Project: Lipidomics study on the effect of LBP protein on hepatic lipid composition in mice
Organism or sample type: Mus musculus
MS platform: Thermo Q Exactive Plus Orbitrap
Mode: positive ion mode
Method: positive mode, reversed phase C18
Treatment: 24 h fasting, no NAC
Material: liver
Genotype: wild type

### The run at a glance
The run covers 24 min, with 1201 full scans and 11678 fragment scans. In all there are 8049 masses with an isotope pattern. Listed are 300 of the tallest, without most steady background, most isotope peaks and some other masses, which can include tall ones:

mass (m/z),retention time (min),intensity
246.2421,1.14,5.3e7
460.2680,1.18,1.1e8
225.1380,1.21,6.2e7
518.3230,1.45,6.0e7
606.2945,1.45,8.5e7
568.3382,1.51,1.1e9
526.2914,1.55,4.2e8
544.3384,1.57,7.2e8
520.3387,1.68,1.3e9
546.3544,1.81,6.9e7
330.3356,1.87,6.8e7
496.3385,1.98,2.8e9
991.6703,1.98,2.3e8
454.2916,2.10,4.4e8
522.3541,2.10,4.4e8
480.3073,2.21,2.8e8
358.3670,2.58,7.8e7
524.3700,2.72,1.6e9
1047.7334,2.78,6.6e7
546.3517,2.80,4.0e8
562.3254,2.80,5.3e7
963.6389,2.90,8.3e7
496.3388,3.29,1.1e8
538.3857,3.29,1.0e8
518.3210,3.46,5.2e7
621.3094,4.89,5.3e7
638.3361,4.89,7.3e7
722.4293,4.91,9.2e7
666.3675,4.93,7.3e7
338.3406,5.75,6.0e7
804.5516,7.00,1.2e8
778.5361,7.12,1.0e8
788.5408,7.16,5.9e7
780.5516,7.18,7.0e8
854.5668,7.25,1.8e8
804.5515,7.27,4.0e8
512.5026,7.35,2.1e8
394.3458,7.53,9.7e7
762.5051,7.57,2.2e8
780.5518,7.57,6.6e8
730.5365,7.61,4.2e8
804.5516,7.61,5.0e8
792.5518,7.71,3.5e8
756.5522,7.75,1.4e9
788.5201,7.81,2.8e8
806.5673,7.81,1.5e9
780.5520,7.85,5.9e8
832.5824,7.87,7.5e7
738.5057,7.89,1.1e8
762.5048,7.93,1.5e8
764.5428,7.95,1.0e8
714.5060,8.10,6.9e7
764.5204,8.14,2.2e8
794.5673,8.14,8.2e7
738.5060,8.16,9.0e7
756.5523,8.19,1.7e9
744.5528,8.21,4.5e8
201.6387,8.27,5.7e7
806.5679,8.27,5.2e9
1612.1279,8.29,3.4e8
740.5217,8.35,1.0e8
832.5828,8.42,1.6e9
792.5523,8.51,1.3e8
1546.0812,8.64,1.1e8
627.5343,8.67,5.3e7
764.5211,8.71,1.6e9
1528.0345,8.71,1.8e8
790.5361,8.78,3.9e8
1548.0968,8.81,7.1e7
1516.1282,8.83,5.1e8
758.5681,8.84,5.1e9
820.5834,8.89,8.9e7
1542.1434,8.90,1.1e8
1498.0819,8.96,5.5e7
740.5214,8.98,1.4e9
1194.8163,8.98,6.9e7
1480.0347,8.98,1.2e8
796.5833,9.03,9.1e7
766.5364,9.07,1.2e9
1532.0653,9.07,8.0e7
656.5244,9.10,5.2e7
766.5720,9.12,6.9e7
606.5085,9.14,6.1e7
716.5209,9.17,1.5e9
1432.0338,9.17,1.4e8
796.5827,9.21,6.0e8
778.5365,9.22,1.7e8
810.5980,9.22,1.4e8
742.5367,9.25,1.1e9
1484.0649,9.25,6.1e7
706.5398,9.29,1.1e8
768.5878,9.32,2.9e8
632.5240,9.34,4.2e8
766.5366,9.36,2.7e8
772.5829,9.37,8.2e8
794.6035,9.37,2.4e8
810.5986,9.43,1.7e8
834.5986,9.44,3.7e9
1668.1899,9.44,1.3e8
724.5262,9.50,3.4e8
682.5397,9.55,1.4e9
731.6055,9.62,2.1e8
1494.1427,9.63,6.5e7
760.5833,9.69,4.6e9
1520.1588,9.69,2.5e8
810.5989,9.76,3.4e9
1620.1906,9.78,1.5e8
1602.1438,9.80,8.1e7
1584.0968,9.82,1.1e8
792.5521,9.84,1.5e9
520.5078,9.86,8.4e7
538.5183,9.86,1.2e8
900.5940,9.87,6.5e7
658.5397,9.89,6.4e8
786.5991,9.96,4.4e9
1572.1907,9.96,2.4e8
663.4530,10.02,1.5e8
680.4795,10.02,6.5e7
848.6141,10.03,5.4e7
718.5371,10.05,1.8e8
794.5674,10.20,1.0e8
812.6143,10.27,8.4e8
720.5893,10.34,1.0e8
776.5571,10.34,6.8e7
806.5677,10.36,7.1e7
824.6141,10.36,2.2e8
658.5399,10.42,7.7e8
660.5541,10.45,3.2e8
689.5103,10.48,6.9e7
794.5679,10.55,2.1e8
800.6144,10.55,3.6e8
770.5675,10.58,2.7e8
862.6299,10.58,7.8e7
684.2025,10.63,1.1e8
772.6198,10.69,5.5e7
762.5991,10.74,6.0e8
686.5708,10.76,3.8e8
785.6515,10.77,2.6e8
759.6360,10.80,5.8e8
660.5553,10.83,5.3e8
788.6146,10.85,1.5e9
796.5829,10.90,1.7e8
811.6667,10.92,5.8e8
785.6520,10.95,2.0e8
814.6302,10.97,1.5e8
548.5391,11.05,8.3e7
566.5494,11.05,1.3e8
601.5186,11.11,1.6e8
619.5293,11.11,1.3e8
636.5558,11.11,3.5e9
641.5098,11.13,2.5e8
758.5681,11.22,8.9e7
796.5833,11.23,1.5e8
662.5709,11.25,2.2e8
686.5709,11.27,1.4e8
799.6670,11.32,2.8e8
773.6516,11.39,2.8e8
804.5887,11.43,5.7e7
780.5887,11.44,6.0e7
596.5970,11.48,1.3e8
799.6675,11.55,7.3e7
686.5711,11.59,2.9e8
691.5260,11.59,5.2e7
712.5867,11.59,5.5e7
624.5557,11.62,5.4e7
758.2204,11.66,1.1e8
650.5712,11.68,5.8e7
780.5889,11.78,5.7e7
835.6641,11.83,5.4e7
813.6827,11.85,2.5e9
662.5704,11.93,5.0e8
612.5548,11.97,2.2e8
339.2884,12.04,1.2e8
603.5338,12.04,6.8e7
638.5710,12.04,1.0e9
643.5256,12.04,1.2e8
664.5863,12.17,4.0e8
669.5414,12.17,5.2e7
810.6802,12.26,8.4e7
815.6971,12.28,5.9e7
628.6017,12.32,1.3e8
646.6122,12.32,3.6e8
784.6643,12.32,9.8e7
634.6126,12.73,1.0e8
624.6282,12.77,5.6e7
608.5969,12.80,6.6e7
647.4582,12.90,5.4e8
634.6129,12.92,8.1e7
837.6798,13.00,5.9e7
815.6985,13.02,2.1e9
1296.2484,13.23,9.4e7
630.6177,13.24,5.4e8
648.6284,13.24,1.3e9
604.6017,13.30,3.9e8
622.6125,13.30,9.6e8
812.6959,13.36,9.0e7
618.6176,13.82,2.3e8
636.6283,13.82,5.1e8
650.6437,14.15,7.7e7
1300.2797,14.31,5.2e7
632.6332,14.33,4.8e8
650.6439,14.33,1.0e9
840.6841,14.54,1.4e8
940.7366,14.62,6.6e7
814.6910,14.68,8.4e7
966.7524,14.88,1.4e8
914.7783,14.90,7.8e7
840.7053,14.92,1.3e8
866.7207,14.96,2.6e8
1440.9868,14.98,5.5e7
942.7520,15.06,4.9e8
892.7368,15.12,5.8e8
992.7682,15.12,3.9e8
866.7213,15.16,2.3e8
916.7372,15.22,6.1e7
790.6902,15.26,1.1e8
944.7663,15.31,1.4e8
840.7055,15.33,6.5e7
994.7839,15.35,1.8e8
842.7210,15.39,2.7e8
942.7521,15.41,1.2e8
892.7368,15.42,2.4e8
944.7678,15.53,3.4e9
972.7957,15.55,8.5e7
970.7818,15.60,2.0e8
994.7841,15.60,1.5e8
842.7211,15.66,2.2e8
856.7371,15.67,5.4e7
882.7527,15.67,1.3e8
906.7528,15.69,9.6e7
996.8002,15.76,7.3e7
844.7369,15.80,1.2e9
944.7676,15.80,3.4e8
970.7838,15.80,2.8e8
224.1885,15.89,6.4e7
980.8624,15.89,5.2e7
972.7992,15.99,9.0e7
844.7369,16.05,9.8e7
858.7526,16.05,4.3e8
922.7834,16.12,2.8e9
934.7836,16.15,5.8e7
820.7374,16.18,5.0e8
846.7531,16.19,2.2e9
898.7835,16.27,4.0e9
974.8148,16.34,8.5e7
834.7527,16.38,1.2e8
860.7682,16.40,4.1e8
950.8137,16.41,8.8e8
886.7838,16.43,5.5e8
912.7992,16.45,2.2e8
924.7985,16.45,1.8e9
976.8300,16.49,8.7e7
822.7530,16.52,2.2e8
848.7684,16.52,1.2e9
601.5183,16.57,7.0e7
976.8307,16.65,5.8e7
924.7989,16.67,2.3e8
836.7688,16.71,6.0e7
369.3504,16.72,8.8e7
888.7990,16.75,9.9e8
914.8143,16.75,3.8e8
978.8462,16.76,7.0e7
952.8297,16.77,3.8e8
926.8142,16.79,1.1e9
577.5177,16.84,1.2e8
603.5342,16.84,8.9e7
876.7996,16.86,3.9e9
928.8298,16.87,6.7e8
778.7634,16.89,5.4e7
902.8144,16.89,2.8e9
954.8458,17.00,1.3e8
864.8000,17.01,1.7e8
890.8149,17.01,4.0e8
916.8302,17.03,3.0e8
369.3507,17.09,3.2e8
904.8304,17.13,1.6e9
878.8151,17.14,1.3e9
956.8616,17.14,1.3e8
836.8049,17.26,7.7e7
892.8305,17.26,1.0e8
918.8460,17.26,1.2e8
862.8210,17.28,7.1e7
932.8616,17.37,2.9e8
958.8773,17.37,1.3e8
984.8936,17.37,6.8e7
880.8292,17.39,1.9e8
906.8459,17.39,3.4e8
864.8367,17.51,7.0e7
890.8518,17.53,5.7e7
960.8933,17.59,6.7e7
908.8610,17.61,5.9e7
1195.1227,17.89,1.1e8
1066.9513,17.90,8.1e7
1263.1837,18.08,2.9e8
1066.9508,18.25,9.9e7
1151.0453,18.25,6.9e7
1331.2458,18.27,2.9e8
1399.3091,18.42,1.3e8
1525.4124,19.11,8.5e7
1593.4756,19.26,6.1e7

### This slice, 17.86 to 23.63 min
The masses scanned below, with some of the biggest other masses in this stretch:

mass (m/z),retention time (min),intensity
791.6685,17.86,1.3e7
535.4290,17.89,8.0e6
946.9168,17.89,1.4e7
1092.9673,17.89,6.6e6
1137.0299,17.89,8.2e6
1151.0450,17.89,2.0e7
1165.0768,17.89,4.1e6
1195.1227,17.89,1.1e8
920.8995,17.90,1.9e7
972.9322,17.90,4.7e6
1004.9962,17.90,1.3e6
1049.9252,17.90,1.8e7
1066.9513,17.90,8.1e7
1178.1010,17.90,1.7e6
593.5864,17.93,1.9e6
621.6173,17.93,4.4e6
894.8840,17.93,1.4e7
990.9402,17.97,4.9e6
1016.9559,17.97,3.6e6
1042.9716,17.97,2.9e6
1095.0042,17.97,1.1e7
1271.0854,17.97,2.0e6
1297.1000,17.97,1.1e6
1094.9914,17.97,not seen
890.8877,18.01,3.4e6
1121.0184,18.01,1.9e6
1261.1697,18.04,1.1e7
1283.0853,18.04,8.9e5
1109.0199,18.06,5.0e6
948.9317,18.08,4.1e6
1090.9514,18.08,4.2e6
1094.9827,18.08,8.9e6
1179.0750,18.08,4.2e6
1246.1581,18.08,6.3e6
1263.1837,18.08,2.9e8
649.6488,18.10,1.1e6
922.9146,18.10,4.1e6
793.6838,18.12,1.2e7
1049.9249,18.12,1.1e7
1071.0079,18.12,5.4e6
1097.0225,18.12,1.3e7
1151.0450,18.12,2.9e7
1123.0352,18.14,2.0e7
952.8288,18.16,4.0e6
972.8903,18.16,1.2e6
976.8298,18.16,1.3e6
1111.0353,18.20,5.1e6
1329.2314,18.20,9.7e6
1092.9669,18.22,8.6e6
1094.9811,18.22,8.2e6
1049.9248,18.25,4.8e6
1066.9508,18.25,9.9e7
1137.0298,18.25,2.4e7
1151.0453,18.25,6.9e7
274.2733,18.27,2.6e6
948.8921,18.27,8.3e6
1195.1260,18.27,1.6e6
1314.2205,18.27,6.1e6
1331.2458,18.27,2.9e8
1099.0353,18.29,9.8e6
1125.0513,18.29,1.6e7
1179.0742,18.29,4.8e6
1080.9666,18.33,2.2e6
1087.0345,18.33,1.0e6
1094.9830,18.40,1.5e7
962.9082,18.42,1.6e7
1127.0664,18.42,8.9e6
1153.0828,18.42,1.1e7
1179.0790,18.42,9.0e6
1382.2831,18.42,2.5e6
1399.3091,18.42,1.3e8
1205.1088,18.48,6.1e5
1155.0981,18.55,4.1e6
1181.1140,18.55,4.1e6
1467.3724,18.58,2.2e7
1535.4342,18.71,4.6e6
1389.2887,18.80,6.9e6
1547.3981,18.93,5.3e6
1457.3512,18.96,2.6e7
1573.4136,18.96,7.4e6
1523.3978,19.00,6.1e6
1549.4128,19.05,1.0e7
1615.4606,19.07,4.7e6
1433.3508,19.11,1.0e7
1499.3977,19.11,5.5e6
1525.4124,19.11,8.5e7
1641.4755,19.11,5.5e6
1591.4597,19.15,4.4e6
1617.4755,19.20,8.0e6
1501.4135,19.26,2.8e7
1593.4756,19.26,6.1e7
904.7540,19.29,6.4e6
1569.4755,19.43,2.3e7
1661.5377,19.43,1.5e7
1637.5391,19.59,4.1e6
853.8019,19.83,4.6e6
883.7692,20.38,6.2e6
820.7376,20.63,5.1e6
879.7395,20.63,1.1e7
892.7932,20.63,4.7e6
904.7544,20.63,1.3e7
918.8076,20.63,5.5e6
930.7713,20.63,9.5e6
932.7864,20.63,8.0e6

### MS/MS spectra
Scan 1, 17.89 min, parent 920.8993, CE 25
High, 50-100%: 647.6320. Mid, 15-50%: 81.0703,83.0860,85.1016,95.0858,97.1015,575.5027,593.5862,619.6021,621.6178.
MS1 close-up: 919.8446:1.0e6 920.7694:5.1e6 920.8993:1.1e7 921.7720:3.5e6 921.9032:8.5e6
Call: Tentative composition C59H118NO5+.
Fragment ions:
81.0703 C6H9+
83.0860 C6H11+
85.1016 C6H13+
95.0858 C7H11+
97.1015 C7H13+
593.5862 C39H77O3+
619.6021 C41H79O3+
621.6178 C41H81O3+
647.6320 C43H83O3+

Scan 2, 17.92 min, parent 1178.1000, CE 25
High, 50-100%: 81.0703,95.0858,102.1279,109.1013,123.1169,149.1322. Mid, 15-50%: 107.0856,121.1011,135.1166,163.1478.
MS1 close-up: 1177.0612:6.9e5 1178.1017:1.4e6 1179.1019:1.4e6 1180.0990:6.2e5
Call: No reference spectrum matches. No confident formula. By mass alone: 163.1478 C12H19+, 149.1322 C11H17+, 135.1166 C10H15+, 123.1169 C9H15+, 121.1011 C9H13+, 109.1013 C8H13+, 107.0856 C8H11+, 102.1279 C6H16N+, 95.0858 C7H11+, 81.0703 C6H9+.

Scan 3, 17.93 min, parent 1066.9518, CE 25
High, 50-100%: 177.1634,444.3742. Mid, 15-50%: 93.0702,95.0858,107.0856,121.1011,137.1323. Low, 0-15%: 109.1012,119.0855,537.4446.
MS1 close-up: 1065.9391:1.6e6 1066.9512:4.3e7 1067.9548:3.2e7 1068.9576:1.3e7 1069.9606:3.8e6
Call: Tentative composition C72H124NO4+. This ion alone may not settle the call. Confidence 0.69.
Fragment ions:
93.0702 C7H9+
95.0858 C7H11+
107.0856 C8H11+
109.1012 C8H13+
119.0855 C9H11+
121.1011 C9H13+
137.1323 C10H17+
177.1634 C13H21+
444.3742 C33H48+•

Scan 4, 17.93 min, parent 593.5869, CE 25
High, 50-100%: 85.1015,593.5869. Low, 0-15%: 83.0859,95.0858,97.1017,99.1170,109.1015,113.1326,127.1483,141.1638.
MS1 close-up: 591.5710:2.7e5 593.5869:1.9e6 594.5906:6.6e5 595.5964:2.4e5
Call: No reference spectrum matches. Tentative formulas, best first: C39H77O3+ 0.79. If right, neutral C39H76O3, [M+H]+. Assuming C39H77O3+: fragments: 141.1638 C10H21+, 127.1483 C9H19+, 113.1326 C8H17+, 109.1015 C8H13+, 99.1170 C7H15+, 97.1017 C7H13+, 95.0858 C7H11+, 85.1015 C6H13+, 83.0859 C6H11+.

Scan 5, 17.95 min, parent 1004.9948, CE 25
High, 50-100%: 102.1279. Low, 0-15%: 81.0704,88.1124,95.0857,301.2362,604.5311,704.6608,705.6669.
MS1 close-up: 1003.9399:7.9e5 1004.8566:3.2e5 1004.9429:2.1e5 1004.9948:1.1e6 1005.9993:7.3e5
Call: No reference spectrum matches. No confident formula. By mass alone: 102.1279 C6H16N+, 88.1124 C5H14N+.

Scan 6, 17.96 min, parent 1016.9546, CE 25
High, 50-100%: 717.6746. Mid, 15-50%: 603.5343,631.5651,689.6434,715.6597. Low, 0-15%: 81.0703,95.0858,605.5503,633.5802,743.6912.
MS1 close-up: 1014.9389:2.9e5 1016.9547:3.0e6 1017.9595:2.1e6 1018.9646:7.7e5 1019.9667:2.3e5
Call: [M+NH4]+ of TG 62:2, C65H122O6 (rule-based lipid annotation).
Fragment ions:
81.0703 C6H9+
95.0858 C7H11+
603.5343 C39H71O4+
605.5503 C39H73O4+
631.5651 C41H75O4+
633.5802 C41H77O4+
689.6434 C45H85O4+
715.6597 C47H87O4+
717.6746 C47H89O4+
743.6912 C49H91O4+

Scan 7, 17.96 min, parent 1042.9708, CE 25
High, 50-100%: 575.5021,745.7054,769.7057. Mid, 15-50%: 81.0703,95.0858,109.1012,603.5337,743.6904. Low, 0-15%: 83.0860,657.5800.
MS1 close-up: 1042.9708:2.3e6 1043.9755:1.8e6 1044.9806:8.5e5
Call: Tentative composition C67H128NO6+.
Fragment ions:
81.0703 C6H9+
83.0860 C6H11+
95.0858 C7H11+
109.1012 C8H13+
575.5021 C37H67O4+
603.5337 C39H71O4+
657.5800 C43H77O4+
743.6904 C49H91O4+
745.7054 C49H93O4+
769.7057 C51H93O4+

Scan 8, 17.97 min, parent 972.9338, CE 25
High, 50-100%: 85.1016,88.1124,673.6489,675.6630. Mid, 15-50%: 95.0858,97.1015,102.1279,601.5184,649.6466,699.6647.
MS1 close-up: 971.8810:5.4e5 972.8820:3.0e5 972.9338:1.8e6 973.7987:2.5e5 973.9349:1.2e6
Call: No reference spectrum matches. No confident formula. By mass alone: 102.1279 C6H16N+, 97.1015 C7H13+, 95.0858 C7H11+, 88.1124 C5H14N+, 85.1016 C6H13+.

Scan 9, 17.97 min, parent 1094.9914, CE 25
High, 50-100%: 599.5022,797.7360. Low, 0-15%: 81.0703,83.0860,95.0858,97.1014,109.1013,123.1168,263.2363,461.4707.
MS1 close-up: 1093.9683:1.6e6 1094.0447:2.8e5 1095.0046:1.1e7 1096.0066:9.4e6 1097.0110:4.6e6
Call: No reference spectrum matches. No confident formula. By mass alone: 123.1168 C9H15+, 109.1013 C8H13+, 97.1014 C7H13+, 95.0858 C7H11+, 83.0860 C6H11+, 81.0703 C6H9+.

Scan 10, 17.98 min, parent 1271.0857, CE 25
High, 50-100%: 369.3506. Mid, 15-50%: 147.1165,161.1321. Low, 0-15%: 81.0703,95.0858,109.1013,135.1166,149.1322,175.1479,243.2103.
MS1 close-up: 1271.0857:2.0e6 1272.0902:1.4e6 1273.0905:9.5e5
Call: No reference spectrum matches. No confident formula. By mass alone: 161.1321 C12H17+, 149.1322 C11H17+, 147.1165 C11H15+, 135.1166 C10H15+, 109.1013 C8H13+, 95.0858 C7H11+, 81.0703 C6H9+.

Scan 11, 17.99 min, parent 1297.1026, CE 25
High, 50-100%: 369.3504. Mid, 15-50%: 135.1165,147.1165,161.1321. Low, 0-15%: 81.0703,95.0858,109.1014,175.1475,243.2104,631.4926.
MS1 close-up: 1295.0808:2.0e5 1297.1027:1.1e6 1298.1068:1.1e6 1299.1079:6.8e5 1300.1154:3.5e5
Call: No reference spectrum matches. No confident formula. By mass alone: 161.1321 C12H17+, 147.1165 C11H15+, 135.1165 C10H15+, 109.1014 C8H13+, 95.0858 C7H11+, 81.0703 C6H9+.

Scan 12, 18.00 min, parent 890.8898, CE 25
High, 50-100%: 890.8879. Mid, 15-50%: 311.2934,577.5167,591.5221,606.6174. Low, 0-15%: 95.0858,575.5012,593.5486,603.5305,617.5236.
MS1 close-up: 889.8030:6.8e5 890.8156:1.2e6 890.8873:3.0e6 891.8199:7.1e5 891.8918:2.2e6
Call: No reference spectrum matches. No confident formula. By mass alone: 95.0858 C7H11+.

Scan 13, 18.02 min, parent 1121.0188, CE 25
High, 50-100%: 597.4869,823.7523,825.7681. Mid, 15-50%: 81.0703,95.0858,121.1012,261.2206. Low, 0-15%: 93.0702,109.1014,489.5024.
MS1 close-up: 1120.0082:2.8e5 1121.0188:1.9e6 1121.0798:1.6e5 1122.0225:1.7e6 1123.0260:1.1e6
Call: Tentative composition C73H134NO6+.
Fragment ions:
81.0703 C6H9+
93.0702 C7H9+
95.0858 C7H11+
109.1014 C8H13+
121.1012 C9H13+
261.2206 C18H29O+
489.5024 C34H65O+
823.7523 C55H99O4+
825.7681 C55H101O4+

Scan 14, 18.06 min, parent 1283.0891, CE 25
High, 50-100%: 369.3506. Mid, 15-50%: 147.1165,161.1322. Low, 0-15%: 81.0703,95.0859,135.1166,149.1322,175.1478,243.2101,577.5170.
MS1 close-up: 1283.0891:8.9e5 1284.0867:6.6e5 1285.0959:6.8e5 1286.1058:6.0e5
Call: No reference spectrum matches. No confident formula. By mass alone: 161.1322 C12H17+, 149.1322 C11H17+, 147.1165 C11H15+, 135.1166 C10H15+, 95.0859 C7H11+, 81.0703 C6H9+.

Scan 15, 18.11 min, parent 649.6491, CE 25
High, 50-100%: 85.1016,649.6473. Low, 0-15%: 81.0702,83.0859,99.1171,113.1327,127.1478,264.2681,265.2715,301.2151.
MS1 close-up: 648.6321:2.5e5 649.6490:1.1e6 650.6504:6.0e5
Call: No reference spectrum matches. Tentative formulas, best first: C43H85O3+ 0.72. If right, neutral C43H84O3, [M+H]+. Assuming C43H85O3+: assigned product ions: 127.1478 C9H19+, 113.1327 C8H17+, 99.1171 C7H15+, 85.1016 C6H13+, 83.0859 C6H11+, 81.0702 C6H9+.

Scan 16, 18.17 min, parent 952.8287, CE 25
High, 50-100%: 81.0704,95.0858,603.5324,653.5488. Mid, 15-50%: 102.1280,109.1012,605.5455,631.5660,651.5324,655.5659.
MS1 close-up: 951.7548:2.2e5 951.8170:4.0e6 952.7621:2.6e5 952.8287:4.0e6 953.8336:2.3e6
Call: Tentative composition C61H110NO6+. Confidence 0.88.
Fragment ions:
81.0704 C6H9+
95.0858 C7H11+
109.1012 C8H13+
631.5660 C41H75O4+
653.5488 C43H73O4+
655.5659 C43H75O4+

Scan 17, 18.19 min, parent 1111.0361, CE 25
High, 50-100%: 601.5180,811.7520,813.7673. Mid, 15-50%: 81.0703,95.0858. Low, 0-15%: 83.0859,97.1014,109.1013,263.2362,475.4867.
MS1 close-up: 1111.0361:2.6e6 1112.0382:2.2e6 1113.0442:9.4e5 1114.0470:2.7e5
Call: The ion is C72H136NO6+. Confidence 0.92. Likely class: Glycerolipids.
Fragment ions:
81.0703 C6H9+
83.0859 C6H11+
95.0858 C7H11+
97.1014 C7H13+
109.1013 C8H13+
263.2362 C18H31O+
475.4867 C33H63O+
811.7520 C54H99O4+
813.7673 C54H101O4+

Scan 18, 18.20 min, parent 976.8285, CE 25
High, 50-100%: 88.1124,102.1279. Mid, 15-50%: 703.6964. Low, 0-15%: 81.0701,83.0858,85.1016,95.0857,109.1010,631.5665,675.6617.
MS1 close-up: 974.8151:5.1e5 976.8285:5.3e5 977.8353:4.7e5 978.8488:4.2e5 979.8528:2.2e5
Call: Tentative composition C63H110NO6+. Confidence 0.52.
Fragment ions:
81.0701 C6H9+
83.0858 C6H11+
85.1016 C6H13+
88.1124 C5H14N+
95.0857 C7H11+
102.1279 C6H16N+
109.1010 C8H13+
631.5665 C41H75O4+
703.6964 C47H91O3+

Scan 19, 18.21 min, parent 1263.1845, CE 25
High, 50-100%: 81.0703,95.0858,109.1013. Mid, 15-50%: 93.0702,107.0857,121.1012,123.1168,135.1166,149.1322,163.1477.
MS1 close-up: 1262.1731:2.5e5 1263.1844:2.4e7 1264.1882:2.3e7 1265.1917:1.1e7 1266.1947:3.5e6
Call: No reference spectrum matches. No confident formula. By mass alone: 163.1477 C12H19+, 149.1322 C11H17+, 135.1166 C10H15+, 123.1168 C9H15+, 121.1012 C9H13+, 109.1013 C8H13+, 107.0857 C8H11+, 95.0858 C7H11+, 93.0702 C7H9+, 81.0703 C6H9+.

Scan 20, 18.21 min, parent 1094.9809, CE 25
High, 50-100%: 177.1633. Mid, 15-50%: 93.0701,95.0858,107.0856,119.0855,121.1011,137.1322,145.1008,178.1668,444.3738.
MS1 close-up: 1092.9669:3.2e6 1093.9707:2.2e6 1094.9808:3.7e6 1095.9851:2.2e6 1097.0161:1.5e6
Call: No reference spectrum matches. No confident formula. By mass alone: 145.1008 C11H13+, 137.1322 C10H17+, 121.1011 C9H13+, 119.0855 C9H11+, 107.0856 C8H11+, 95.0858 C7H11+, 93.0701 C7H9+.

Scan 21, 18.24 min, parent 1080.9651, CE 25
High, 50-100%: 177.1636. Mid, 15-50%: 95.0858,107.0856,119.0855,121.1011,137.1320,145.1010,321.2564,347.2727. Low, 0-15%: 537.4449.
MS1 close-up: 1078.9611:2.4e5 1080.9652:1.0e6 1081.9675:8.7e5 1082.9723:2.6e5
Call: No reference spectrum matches. No confident formula. By mass alone: 145.1010 C11H13+, 137.1320 C10H17+, 121.1011 C9H13+, 119.0855 C9H11+, 107.0856 C8H11+, 95.0858 C7H11+.

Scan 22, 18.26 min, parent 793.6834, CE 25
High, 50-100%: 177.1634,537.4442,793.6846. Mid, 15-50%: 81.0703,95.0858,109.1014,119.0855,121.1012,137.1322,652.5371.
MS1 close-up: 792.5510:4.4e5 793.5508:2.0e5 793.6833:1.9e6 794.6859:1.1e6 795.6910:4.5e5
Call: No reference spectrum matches. No confident formula. By mass alone: 137.1322 C10H17+, 121.1012 C9H13+, 119.0855 C9H11+, 109.1014 C8H13+, 95.0858 C7H11+, 81.0703 C6H9+.

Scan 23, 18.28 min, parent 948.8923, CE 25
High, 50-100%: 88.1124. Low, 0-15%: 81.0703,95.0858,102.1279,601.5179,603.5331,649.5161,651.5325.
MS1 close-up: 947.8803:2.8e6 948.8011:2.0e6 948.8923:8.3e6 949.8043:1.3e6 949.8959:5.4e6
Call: The ion is C60H118NO6+. This scan alone may not settle the call. Confidence 0.93.

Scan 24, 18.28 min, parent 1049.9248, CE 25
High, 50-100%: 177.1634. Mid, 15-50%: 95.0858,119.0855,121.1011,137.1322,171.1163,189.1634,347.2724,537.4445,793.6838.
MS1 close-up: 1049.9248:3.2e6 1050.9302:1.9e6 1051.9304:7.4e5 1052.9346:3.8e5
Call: Tentative composition C72H121O4+. This ion alone may not settle the call. Confidence 0.75.
Fragment ions:
95.0858 C7H11+
119.0855 C9H11+
121.1011 C9H13+
137.1322 C10H17+
171.1163 C13H15+
177.1634 C13H21+
189.1634 C14H21+
347.2724 C26H35+
793.6838 C56H89O2+

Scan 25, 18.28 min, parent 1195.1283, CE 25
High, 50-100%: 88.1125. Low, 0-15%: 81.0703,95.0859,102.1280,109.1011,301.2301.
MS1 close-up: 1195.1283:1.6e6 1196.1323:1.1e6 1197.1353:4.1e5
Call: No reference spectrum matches. No confident formula. By mass alone: 102.1280 C6H16N+, 88.1125 C5H14N+.

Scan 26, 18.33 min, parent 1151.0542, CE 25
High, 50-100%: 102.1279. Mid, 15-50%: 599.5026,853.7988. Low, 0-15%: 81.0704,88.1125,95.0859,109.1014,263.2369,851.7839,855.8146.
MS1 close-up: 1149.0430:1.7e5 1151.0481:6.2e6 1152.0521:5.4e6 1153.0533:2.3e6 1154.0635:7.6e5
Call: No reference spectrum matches. No confident formula. By mass alone: 102.1279 C6H16N+, 88.1125 C5H14N+.

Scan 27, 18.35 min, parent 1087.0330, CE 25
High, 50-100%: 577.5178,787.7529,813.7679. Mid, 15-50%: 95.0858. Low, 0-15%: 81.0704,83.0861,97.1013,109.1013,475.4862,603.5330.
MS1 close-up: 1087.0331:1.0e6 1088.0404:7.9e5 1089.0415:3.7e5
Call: Likely formula C70H132O6 ([M+NH4]+, ion C70H136NO6+). Confidence 0.79.
Fragment ions:
81.0704 C6H9+
83.0861 C6H11+
95.0858 C7H11+
97.1013 C7H13+
109.1013 C8H13+
475.4862 C33H63O+
603.5330 C39H71O4+
787.7529 C52H99O4+
813.7679 C54H101O4+

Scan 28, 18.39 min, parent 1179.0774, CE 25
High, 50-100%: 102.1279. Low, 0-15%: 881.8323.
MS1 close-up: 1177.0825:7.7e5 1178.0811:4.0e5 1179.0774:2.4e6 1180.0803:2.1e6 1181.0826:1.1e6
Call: Tentative composition C77H142NO6+. The selected precursor is its M+2 isotope peak. Confidence 0.68.

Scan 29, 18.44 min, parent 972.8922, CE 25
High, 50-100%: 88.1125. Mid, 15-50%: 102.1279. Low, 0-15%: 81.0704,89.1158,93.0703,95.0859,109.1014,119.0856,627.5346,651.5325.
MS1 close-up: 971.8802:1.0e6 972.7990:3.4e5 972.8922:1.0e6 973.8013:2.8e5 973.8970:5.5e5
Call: Tentative composition C60H119NNaO6+. This ion alone may not settle the call. Confidence 0.88.
Fragment ions:
81.0704 C6H9+
88.1125 C5H14N+
93.0703 C7H9+
95.0859 C7H11+
102.1279 C6H16N+
109.1014 C8H13+
119.0856 C9H11+

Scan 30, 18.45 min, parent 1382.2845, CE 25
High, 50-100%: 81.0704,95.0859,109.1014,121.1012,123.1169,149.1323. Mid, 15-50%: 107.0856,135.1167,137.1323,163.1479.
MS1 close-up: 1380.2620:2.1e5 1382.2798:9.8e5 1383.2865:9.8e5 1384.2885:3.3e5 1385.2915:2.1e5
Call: [M+H]+ of C100H164O; best candidate, uncertain: Dolichol-20, CC(C)=CCCC(C)=CCCC(C)=CCCC(C)=CCCC(C)=CCCC(C)=CCCC(C)=CCCC(C)=CCCC(C)=CCCC(C)=CCCC(C)=CCCC(C)=CCCC(C)=CCCC(C)=CCCC(C)=CCCC(C)=CCCC(C)=CCCC(C)=CCCC(C)=CCCC(C)CCO. Confidence 0.51.
Fragment ions:
81.0704 C6H9+
95.0859 C7H11+
107.0856 C8H11+
109.1014 C8H13+
121.1012 C9H13+
123.1169 C9H15+
135.1167 C10H15+
137.1323 C10H17+
149.1323 C11H17+
163.1479 C12H19+
Structure candidates for C100H164O [M+H]+, most likely first:
Dolichol-20, CC(C)=CCCC(C)=CCCC(C)=CCCC(C)=CCCC(C)=CCCC(C)=CCCC(C)=CCCC(C)=CCCC(C)=CCCC(C)=CCCC(C)=CCCC(C)=CCCC(C)=CCCC(C)=CCCC(C)=CCCC(C)=CCCC(C)=CCCC(C)=CCCC(C)=CCCC(C)CCO: 51%
none of these: 49%

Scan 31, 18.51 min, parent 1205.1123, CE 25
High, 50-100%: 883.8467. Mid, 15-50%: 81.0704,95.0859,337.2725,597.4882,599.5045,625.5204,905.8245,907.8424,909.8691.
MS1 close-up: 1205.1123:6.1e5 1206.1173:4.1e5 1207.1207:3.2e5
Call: Tentative composition C77H147NNaO6+. This ion alone may not settle the call. Confidence 0.74.
Fragment ions:
81.0704 C6H9+
95.0859 C7H11+
337.2725 C19H38NaO3+
909.8691 C61H113O4+

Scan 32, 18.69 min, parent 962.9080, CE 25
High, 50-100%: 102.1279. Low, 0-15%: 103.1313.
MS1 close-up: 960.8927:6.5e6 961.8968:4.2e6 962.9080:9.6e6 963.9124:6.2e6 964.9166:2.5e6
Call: Tentative composition C61H120NO6+. Confidence 0.85.

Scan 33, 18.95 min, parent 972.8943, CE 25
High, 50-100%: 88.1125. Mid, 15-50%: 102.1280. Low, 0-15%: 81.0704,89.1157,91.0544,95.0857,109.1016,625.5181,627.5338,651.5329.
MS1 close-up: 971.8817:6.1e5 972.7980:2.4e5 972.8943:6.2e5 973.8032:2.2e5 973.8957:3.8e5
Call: Tentative composition C62H118NO6+. This spectrum alone may not be enough to confirm it. Confidence 0.67.
Fragment ions:
81.0704 C6H9+
91.0544 C7H7+
95.0857 C7H11+
109.1016 C8H13+

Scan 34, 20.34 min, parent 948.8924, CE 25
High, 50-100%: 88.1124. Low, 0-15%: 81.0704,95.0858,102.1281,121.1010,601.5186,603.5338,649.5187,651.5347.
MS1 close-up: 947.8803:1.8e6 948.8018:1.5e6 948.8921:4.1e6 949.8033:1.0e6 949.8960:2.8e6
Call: Tentative composition C60H118NO6+. This scan alone may not settle the call. Confidence 0.79.
Fragment ions:
95.0858 C7H11+

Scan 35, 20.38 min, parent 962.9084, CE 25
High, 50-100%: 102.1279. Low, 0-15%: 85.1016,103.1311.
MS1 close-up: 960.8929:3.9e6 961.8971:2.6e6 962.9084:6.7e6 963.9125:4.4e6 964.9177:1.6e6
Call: Tentative composition C61H120NO6+. Confidence 0.85.

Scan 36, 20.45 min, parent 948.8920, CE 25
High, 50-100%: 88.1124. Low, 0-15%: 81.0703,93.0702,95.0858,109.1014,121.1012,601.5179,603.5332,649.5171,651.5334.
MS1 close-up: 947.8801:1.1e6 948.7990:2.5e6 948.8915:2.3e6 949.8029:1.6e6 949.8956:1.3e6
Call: Tentative composition C60H118NO6+. This scan alone may not settle the call. Confidence 0.79. The spectrum may be mixed.
Fragment ions:
81.0703 C6H9+
95.0858 C7H11+
109.1014 C8H13+

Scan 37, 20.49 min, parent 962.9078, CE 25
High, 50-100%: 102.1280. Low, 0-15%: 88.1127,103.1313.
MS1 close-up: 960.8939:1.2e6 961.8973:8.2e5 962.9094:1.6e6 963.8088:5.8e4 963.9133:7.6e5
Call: Tentative composition C61H120NO6+. Confidence 0.85.

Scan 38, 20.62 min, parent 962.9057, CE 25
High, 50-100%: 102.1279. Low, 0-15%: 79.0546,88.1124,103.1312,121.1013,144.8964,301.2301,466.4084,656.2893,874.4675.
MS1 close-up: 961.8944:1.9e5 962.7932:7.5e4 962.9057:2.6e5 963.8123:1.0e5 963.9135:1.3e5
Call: Tentative composition C61H120NO6+. Confidence 0.85.

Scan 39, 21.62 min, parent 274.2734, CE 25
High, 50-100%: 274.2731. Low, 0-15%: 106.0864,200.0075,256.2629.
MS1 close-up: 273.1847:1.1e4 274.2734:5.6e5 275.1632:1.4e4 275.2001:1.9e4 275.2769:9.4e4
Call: The ion is C16H36NO2+. Confidence 1.00.
Fragment ions:
106.0864 C4H12NO2+
256.2629 C16H34NO+ loss of H2O
274.2731 precursor

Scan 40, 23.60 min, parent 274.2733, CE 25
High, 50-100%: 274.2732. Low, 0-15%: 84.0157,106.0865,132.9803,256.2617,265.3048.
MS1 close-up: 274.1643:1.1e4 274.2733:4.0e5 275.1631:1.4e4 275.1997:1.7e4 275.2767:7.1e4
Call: The ion is C16H36NO2+.

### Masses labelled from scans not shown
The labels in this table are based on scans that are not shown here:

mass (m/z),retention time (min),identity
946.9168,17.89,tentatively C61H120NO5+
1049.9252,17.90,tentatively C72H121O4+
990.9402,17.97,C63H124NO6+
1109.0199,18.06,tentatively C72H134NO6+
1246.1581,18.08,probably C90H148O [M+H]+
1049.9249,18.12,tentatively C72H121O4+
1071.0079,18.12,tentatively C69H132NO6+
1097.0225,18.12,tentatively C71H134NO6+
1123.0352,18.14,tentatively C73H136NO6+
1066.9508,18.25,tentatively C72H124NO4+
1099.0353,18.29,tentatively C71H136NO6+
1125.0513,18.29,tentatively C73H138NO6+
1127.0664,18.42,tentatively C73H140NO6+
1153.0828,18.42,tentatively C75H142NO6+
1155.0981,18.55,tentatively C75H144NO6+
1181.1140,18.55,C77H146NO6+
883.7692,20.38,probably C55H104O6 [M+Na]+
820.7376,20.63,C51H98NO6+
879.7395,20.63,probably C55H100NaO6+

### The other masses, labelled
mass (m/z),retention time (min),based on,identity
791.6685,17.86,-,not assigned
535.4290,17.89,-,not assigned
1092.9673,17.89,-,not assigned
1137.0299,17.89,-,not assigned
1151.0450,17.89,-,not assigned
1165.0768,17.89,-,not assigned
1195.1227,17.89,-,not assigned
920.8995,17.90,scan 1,tentatively C59H118NO5+
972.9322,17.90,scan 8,not assigned
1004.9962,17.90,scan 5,not assigned
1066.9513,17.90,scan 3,tentatively C72H124NO4+
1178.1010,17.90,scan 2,not assigned
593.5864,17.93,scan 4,not assigned
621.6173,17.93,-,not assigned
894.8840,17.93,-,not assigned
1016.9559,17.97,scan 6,"TG 62:2, C65H122O6 [M+NH4]+"
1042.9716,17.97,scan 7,tentatively C67H128NO6+
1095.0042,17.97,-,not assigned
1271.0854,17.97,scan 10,not assigned
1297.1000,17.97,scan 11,not assigned
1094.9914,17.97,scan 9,not assigned
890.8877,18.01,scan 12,not assigned
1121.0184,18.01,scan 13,tentatively C73H134NO6+
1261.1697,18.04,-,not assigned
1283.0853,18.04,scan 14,not assigned
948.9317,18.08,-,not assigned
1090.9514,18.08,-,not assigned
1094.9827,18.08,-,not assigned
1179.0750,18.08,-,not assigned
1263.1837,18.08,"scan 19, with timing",probably [M+NH4]+ of the molecule that gives 1246.1581 (C90H148O)
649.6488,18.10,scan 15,not assigned
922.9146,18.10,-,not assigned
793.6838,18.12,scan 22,not assigned
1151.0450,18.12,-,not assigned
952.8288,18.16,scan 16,tentatively C61H110NO6+
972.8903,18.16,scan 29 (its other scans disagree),tentatively C60H119NNaO6+
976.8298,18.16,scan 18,tentatively C63H110NO6+
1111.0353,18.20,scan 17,C72H136NO6+
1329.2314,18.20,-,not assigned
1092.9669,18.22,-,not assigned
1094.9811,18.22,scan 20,not assigned
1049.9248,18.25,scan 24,tentatively C72H121O4+
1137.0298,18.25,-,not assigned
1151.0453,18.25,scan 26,not assigned
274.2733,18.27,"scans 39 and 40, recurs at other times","C16H36NO2+ (perhaps background, or a peak's tail)"
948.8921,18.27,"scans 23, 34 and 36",probably C60H118NO6+
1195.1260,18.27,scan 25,not assigned
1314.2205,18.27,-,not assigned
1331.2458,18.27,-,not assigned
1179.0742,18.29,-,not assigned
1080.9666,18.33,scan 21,not assigned
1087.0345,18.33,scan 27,probably C70H132O6 [M+NH4]+
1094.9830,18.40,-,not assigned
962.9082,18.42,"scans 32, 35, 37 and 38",tentatively C61H120NO6+
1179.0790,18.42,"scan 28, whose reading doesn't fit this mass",not assigned
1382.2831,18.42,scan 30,"tentatively Dolichol-20, C100H164O [M+H]+"
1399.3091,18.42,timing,probably [M+NH4]+ of the molecule that gives 1382.2831 (tentatively Dolichol-20)
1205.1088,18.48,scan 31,tentatively C77H147NNaO6+
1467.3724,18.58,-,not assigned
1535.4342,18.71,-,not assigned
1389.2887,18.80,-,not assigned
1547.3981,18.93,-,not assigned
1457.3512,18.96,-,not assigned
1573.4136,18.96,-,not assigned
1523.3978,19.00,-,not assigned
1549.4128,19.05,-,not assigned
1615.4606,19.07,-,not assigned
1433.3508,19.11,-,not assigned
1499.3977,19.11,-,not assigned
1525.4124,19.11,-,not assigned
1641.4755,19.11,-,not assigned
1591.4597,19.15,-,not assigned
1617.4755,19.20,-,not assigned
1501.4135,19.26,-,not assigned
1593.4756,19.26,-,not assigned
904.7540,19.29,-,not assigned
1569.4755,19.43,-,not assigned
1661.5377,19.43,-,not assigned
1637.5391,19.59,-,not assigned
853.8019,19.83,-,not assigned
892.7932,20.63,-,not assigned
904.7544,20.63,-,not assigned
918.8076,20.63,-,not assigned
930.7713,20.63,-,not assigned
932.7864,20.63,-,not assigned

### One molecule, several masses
- At 18.08 min, 2 masses probably come from one molecule, C90H148O: 1246.1581 [M+H]+ and 1263.1837 [M+NH4]+.
- At 18.42 min, 2 masses probably come from one molecule, tentatively Dolichol-20 (C100H164O): 1382.2831 [M+H]+ and 1399.3091 [M+NH4]+.